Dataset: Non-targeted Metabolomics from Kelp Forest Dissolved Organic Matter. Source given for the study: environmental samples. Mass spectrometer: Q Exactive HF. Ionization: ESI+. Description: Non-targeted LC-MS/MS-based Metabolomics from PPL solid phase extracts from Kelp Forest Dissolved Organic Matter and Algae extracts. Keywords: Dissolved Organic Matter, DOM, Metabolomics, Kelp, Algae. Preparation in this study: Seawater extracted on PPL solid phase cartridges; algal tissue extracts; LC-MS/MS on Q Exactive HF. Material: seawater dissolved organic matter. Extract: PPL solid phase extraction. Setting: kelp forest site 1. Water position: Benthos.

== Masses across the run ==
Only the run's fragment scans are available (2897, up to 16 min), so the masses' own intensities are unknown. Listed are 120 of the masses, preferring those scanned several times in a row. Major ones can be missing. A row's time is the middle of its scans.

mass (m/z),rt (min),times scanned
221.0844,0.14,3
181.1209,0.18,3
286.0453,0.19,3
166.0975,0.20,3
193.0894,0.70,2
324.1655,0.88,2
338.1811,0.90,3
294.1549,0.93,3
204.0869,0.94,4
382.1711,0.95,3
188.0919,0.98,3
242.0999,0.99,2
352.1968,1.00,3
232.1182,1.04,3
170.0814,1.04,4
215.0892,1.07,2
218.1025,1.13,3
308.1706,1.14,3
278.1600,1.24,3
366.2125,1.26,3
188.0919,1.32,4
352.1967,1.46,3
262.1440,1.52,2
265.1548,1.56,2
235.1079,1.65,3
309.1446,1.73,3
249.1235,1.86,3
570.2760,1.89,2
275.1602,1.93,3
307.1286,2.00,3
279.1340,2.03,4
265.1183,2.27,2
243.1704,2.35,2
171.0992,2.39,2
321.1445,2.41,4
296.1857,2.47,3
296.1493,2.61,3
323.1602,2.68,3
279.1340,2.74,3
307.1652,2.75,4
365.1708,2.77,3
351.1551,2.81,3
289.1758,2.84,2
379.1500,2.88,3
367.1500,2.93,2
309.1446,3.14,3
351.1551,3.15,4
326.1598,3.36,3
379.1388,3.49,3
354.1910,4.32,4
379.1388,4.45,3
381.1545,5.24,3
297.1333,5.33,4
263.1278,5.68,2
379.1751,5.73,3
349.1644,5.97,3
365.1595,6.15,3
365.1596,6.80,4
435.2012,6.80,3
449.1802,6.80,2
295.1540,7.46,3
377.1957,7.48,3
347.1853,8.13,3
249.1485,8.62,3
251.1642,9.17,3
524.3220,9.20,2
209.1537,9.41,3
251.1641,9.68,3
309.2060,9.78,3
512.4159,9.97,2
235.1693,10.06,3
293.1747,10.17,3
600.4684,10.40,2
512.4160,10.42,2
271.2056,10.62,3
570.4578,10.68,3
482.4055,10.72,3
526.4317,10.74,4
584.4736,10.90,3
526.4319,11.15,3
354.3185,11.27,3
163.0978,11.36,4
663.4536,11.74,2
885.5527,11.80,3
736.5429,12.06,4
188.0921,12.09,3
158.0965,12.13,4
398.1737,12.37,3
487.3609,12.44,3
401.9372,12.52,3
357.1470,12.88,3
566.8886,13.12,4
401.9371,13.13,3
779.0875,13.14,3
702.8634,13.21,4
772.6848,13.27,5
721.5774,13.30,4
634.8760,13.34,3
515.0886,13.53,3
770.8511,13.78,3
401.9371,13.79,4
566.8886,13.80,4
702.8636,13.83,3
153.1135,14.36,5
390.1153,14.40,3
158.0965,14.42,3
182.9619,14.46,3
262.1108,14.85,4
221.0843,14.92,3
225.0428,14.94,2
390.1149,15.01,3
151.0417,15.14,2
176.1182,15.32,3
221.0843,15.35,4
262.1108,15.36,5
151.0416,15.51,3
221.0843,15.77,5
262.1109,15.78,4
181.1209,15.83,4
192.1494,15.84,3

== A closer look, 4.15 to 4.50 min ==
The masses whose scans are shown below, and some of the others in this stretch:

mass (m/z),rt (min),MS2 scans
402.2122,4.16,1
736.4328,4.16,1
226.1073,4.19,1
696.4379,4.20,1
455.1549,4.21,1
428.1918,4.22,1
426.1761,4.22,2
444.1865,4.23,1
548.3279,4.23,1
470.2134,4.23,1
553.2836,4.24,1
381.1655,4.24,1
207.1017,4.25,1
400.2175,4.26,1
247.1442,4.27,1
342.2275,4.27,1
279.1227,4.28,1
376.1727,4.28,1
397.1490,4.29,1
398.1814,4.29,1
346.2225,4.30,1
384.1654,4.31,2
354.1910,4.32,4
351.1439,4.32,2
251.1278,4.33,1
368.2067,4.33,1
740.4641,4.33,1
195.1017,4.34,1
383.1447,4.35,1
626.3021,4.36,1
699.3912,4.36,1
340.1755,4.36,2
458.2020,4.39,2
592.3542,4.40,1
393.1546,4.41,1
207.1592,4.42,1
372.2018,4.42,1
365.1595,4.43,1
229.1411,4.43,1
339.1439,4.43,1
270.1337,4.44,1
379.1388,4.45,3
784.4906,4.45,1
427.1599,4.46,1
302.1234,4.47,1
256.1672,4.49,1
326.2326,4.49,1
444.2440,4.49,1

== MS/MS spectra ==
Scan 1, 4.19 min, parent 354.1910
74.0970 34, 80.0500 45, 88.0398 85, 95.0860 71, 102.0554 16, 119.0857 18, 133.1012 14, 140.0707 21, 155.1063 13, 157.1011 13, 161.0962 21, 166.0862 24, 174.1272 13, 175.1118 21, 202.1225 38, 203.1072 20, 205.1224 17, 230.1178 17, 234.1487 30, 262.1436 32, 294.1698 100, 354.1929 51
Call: Mass differences fit C2H4O2 to 294.1698, C6H12O6 to 174.1272. Likely formula C18H27NO6 ([M+H]+, ion C18H28NO6+). (p = 0.87)

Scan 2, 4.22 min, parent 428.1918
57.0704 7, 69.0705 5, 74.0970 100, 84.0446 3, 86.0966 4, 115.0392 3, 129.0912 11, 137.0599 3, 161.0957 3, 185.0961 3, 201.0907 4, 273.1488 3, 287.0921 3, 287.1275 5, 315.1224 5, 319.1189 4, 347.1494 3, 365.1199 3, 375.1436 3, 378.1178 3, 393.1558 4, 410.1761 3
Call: Fragments: 315.1224 C18H19O5+, 287.1275 C17H19O4+, 129.0912 C7H13O2+, 74.0970 C4H12N+, 69.0705 C5H9+, 57.0704 C4H9+. Ion formula probably C20H30NO9+. (p = 0.58).
Ranked candidates for C20H26O9 [M+NH4]+: Bruceine D, CC1=CC(=O)C(O)C2(C)C1CC1OC(=O)C(O)C3(O)C4(C)OCC13C2C(O)C4O, p=13%; 13,21-dihydroeurycomanone, CC1=CC(=O)C(O)C2(C)C1CC1OC(=O)C(O)C3(O)C(C)C(O)C4(O)OCC13C42, p=3%; other, p=84%

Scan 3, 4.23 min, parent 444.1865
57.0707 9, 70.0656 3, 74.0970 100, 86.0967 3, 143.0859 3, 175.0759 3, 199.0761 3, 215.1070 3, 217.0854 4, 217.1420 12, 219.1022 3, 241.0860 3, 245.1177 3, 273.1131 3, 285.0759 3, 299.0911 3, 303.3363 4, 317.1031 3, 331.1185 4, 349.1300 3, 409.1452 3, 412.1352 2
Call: Ion formula probably C20H30NO10+. Another ion of the same compound would help confirm this. (p = 0.65)

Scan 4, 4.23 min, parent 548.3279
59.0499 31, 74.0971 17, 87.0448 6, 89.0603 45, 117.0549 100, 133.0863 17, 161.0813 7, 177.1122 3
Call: Fragment formulas: 117.0549 C5H9O3+, 89.0603 C4H9O2+. [M+NH4]+ of C23H46O13, probably COC(=O)COCCOCCOCCOCCOCCOCCOCCOCCOCCOCCO. (p = 0.71).
Ranked candidates for C23H46O13 [M+NH4]+: COC(=O)COCCOCCOCCOCCOCCOCCOCCOCCOCCOCCO, p=71%; O=C(O)CCOCCOCCOCCOCCOCCOCCOCCOCCOCCOCCO, p=4%; other, p=25%

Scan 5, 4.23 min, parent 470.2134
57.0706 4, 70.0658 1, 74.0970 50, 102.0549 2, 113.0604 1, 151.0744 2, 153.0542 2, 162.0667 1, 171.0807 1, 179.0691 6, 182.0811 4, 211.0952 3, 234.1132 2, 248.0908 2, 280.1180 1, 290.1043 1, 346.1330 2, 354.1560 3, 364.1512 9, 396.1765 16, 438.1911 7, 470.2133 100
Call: Small ions: 74.0970 C4H12N+. Tentative formulas, best first: C21H32N3O9+ 0.18.

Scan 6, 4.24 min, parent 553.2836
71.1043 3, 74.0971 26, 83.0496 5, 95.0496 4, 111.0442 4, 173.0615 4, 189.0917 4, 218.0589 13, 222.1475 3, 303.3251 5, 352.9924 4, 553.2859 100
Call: Appears at about the same time as scan 4, and together they fit one molecule, C23H46O13, as [M+NH4]+ there and [M+Na]+ here. The ion is then C23H46NaO13+.

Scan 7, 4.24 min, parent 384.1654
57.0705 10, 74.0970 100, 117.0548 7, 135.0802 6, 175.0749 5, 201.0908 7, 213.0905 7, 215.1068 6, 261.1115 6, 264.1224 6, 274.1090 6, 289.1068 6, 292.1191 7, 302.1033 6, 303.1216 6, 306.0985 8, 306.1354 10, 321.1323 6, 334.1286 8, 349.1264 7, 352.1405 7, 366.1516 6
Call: Assigned ions: 74.0970 C4H12N+, 57.0705 C4H9+. Ion formula probably C18H26NO8+. (p = 0.81)

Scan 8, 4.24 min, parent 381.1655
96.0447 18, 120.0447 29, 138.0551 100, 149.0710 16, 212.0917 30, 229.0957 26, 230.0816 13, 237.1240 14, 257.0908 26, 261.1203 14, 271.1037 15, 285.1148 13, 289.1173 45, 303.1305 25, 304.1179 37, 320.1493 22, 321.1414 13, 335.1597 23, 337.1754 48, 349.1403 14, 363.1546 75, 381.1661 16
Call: Mass differences fit H2O to 363.1546, CH4O to 349.1403, CO2 to 337.1754, CH2O2 to 335.1597. Fragment formulas: 304.1179 C16H18NO5+, 138.0551 C7H8NO2+. Likely formula C18H24N2O7 ([M+H]+, ion C18H25N2O7+). (p = 0.89)

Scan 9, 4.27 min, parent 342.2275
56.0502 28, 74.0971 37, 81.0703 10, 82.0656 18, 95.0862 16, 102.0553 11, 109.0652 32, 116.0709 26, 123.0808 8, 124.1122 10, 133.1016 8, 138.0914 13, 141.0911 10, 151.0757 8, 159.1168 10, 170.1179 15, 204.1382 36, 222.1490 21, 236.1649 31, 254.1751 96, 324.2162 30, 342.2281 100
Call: Fragment formulas: 254.1751 C14H24NO3+, 236.1649 C14H22NO2+, 116.0709 C5H10NO2+, 109.0652 C7H9O+, 74.0971 C4H12N+, 56.0502 C3H6N+. Likely formula C18H31NO5 ([M+H]+, ion C18H32NO5+). (p = 0.82)

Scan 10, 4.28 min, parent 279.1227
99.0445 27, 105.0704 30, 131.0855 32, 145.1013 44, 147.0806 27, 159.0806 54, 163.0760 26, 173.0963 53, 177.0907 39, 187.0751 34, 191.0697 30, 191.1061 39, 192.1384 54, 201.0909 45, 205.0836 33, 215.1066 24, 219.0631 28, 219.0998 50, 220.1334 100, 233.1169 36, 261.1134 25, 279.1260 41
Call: Mass differences fit H2O to 261.1134, CH2O2 to 233.1169, CH2O2 + H2O to 215.1066, C5H8O4 to 147.0806. Fragments: 201.0909 C13H13O2+, 173.0963 C12H13O+, 159.0806 C11H11O+, 145.1013 C11H13+. Likely formula C15H18O5 ([M+H]+, ion C15H19O5+). (p = 0.91)

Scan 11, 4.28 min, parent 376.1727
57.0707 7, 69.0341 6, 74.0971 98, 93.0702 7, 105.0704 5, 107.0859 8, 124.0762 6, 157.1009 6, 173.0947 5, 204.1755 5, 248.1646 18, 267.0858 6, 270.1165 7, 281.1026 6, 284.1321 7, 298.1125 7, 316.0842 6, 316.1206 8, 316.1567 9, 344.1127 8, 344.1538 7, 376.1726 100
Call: Elutes with scan 1, and the two masses fit one molecule, C18H27NO6, as [M+H]+ there and [M+Na]+ here. So this ion is probably C18H27NNaO6+.

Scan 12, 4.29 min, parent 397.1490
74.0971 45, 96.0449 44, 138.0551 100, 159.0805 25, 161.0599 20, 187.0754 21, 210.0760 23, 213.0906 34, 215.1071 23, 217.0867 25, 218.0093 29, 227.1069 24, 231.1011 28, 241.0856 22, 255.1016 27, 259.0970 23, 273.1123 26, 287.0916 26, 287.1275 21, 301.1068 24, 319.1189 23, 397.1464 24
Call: Mass differences fit C6H12O6 to 217.0867. Likely formula C19H24O9 ([M+H]+, ion C19H25O9+). (p = 0.93)

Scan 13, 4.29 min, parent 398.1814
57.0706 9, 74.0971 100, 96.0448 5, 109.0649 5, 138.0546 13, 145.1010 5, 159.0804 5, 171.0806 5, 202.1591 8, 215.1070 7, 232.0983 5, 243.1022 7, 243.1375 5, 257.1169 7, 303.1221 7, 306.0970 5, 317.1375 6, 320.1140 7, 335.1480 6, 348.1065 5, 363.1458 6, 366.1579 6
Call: Small ions: 145.1010 C11H13+, 74.0971 C4H12N+.

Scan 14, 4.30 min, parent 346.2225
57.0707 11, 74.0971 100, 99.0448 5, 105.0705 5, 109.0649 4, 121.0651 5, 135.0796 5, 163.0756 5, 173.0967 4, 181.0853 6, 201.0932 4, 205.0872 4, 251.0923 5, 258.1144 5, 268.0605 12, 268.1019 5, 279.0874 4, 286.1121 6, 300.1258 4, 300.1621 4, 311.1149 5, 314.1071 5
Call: Fragment formulas: 74.0971 C4H12N+, 57.0707 C4H9+. Likely formula C17H31NO6 ([M+H]+, ion C17H32NO6+). (p = 0.75).
Ranked candidates for C17H31NO6 [M+H]+: CC(C)CNC(=O)C=CCCC(C)OC1CC(O)C(O)C(CO)O1, p=13%; CC(C)CNC(=O)C=CCCC(C)OC1OC(CO)C(O)CC1O, p=5%; other, p=82%

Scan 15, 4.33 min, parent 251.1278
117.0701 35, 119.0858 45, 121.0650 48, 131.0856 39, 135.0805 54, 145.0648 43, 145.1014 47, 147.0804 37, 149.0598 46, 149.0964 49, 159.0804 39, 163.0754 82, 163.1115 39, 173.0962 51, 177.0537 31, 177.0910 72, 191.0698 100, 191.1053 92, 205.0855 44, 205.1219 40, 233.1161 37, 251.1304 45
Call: Mass differences fit CH2O2 to 205.1219, C2H6O to 205.0855, C5H8O4 to 119.0858. Assigned ions: 191.0698 C11H11O3+, 177.0910 C11H13O2+, 173.0962 C12H13O+, 163.0754 C10H11O2+, 149.0964 C10H13O+, 135.0805 C9H11O+. Likely formula C14H18O4 ([M+H]+, ion C14H19O4+). (p = 0.87)

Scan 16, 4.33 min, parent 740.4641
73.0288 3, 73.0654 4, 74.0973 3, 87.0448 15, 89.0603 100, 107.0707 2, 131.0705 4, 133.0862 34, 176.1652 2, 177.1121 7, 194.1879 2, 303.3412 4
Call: [M+NH4]+ of C32H66O17, probably HO-PEG16-OH, OCCOCCOCCOCCOCCOCCOCCOCCOCCOCCOCCOCCOCCOCCOCCOCCO. (p = 0.84).
Ranked candidates for C32H66O17 [M+NH4]+: HO-PEG16-OH, OCCOCCOCCOCCOCCOCCOCCOCCOCCOCCOCCOCCOCCOCCOCCOCCO, p=84%; other, p=16%

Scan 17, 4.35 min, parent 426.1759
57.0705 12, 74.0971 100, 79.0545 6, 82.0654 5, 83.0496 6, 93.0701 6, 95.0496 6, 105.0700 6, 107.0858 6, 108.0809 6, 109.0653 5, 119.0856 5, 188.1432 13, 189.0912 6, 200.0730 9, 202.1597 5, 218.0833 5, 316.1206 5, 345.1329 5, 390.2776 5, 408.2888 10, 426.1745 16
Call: Ion formula probably C20H28NO9+. Another ion of the same compound would help confirm this. (p = 0.57)

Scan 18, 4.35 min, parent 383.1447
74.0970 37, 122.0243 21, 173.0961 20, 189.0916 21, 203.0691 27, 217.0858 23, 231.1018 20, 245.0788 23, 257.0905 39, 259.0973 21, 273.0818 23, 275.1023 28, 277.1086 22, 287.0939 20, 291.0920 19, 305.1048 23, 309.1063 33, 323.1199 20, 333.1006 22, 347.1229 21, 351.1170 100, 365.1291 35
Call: Small ions: 173.0961 C12H13O+, 74.0970 C4H12N+.

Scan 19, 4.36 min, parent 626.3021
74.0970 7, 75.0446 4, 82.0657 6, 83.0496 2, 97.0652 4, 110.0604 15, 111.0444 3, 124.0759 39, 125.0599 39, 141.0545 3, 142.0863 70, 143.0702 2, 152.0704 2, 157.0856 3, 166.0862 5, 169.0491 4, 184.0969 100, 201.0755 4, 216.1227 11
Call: Small ions: 142.0863 C7H12NO2+, 125.0599 C7H9O2+, 124.0759 C7H10NO+, 110.0604 C6H8NO+, 74.0970 C4H12N+.

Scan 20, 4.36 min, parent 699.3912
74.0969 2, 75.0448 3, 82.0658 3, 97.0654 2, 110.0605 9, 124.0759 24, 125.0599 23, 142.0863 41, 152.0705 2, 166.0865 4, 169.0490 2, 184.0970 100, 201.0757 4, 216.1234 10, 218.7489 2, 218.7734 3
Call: Tentative formulas, best first: C41H52FN4O5+ 0.51; C31H59N2O15+ 0.17. The first would be C41H51FN4O5 as [M+H]+. If C41H52FN4O5+: peaks explained: 184.0970 C9H14NO3+, 142.0863 C7H12NO2+, 125.0599 C7H9O2+, 124.0759 C7H10NO+.

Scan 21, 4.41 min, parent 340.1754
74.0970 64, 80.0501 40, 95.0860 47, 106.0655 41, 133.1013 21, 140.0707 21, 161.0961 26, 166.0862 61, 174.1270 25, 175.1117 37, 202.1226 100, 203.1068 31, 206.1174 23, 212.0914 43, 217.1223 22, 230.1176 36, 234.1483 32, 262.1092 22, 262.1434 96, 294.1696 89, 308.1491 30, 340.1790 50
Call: Mass differences fit CH4O to 308.1491, CH2O2 to 294.1696. Small ions: 161.0961 C11H13O+, 106.0655 C7H8N+, 95.0860 C7H11+, 80.0501 C5H6N+, 74.0970 C4H12N+.

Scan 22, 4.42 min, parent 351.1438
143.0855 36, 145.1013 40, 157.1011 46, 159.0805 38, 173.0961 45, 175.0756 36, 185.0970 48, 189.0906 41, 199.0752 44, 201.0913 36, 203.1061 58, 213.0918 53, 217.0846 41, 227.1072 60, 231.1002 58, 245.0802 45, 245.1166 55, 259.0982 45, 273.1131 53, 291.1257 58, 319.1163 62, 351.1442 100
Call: Mass differences fit C6H10O5 to 189.0906. Fragment formulas: 227.1072 C15H15O2+, 203.1061 C13H15O2+. Likely formula C18H22O7 ([M+H]+, ion C18H23O7+). (p = 0.87)

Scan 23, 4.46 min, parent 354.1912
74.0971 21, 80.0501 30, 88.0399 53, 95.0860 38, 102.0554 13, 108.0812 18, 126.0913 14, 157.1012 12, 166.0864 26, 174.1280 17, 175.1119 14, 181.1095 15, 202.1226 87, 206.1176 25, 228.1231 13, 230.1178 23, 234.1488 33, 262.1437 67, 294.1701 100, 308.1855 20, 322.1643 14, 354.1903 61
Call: Fragments: 294.1701 C16H24NO4+, 262.1437 C15H20NO3+, 202.1226 C13H16NO+. Likely formula C18H27NO6 ([M+H]+, ion C18H28NO6+). (p = 0.93).
Ranked candidates for C18H27NO6 [M+H]+: COC(=O)CC1C(C(C)=CC=CC(C)C(=O)OC)CNC1C(=O)OC (in silico), p=14%; other, p=86%

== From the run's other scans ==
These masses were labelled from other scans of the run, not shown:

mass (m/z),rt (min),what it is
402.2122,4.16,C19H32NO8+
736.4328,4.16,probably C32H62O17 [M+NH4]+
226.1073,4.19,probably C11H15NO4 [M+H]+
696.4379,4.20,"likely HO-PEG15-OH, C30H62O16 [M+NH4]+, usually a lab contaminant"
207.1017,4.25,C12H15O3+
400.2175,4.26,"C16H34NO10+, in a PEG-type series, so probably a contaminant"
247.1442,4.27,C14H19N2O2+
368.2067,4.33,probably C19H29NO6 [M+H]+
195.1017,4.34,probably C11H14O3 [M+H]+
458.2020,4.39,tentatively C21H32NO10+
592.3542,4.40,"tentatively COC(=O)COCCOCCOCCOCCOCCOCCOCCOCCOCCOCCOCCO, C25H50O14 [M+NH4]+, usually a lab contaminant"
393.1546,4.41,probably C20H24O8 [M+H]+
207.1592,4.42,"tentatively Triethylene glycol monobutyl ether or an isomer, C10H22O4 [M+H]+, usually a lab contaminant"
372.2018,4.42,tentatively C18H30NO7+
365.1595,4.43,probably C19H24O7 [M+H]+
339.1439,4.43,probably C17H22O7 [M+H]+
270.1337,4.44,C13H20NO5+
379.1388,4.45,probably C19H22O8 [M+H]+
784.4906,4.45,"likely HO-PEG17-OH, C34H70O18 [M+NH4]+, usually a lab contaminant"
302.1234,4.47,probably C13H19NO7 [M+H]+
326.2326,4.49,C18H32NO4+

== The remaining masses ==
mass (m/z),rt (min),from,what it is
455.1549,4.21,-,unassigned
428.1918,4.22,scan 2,tentatively C20H30NO9+
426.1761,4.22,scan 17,tentatively C20H28NO9+
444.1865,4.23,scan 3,tentatively C20H30NO10+
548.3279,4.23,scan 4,"likely COC(=O)COCCOCCOCCOCCOCCOCCOCCOCCOCCOCCO, C23H46O13 [M+NH4]+, usually a lab contaminant"
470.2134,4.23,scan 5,unassigned
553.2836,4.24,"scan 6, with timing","probably [M+Na]+ of the molecule that gives 548.3279 (likely COC(=O)COCCOCCOCCOCCOCCOCCOCCOCCOCCOCCO), usually a lab contaminant"
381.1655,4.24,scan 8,probably C18H24N2O7 [M+H]+
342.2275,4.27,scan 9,probably C18H31NO5 [M+H]+
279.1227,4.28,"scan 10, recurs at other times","probably C15H18O5 [M+H]+ (perhaps background, or a peak's tail)"
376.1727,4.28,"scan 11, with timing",probably [M+Na]+ of the molecule that gives 354.1910 (C18H27NO6)
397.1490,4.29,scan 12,probably C19H24O9 [M+H]+
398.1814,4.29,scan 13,unassigned
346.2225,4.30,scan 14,probably C17H31NO6 [M+H]+
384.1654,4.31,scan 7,tentatively C18H26NO8+
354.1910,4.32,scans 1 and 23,probably C18H27NO6 [M+H]+
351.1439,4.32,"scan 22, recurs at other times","probably C18H22O7 [M+H]+ (perhaps background, or a peak's tail)"
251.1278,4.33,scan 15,probably C14H18O4 [M+H]+
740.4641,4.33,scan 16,"likely HO-PEG16-OH, C32H66O17 [M+NH4]+, usually a lab contaminant"
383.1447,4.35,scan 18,unassigned
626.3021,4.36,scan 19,unassigned
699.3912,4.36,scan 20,unassigned
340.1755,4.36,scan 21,unassigned
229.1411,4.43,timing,"probably [M+Na]+ of the molecule that gives 207.1592 (tentatively Triethylene glycol monobutyl ether or an isomer), usually a lab contaminant"
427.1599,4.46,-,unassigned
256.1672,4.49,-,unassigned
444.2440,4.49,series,"likely a PEG-type polymer or detergent, in a series 44.026 Da apart in neutral mass"

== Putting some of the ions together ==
- At 4.23 min, 2 masses probably come from one molecule, likely COC(=O)COCCOCCOCCOCCOCCOCCOCCOCCOCCOCCO (C23H46O13), usually a lab contaminant: 548.3279 [M+NH4]+ and 553.2836 [M+Na]+.
- At 4.32 min, 2 masses probably come from one molecule, C18H27NO6: 354.1910 [M+H]+ and 376.1727 [M+Na]+.
- At 4.42 min, 2 masses probably come from one molecule, tentatively Triethylene glycol monobutyl ether or an isomer (C10H22O4), usually a lab contaminant: 207.1592 [M+H]+ and 229.1411 [M+Na]+.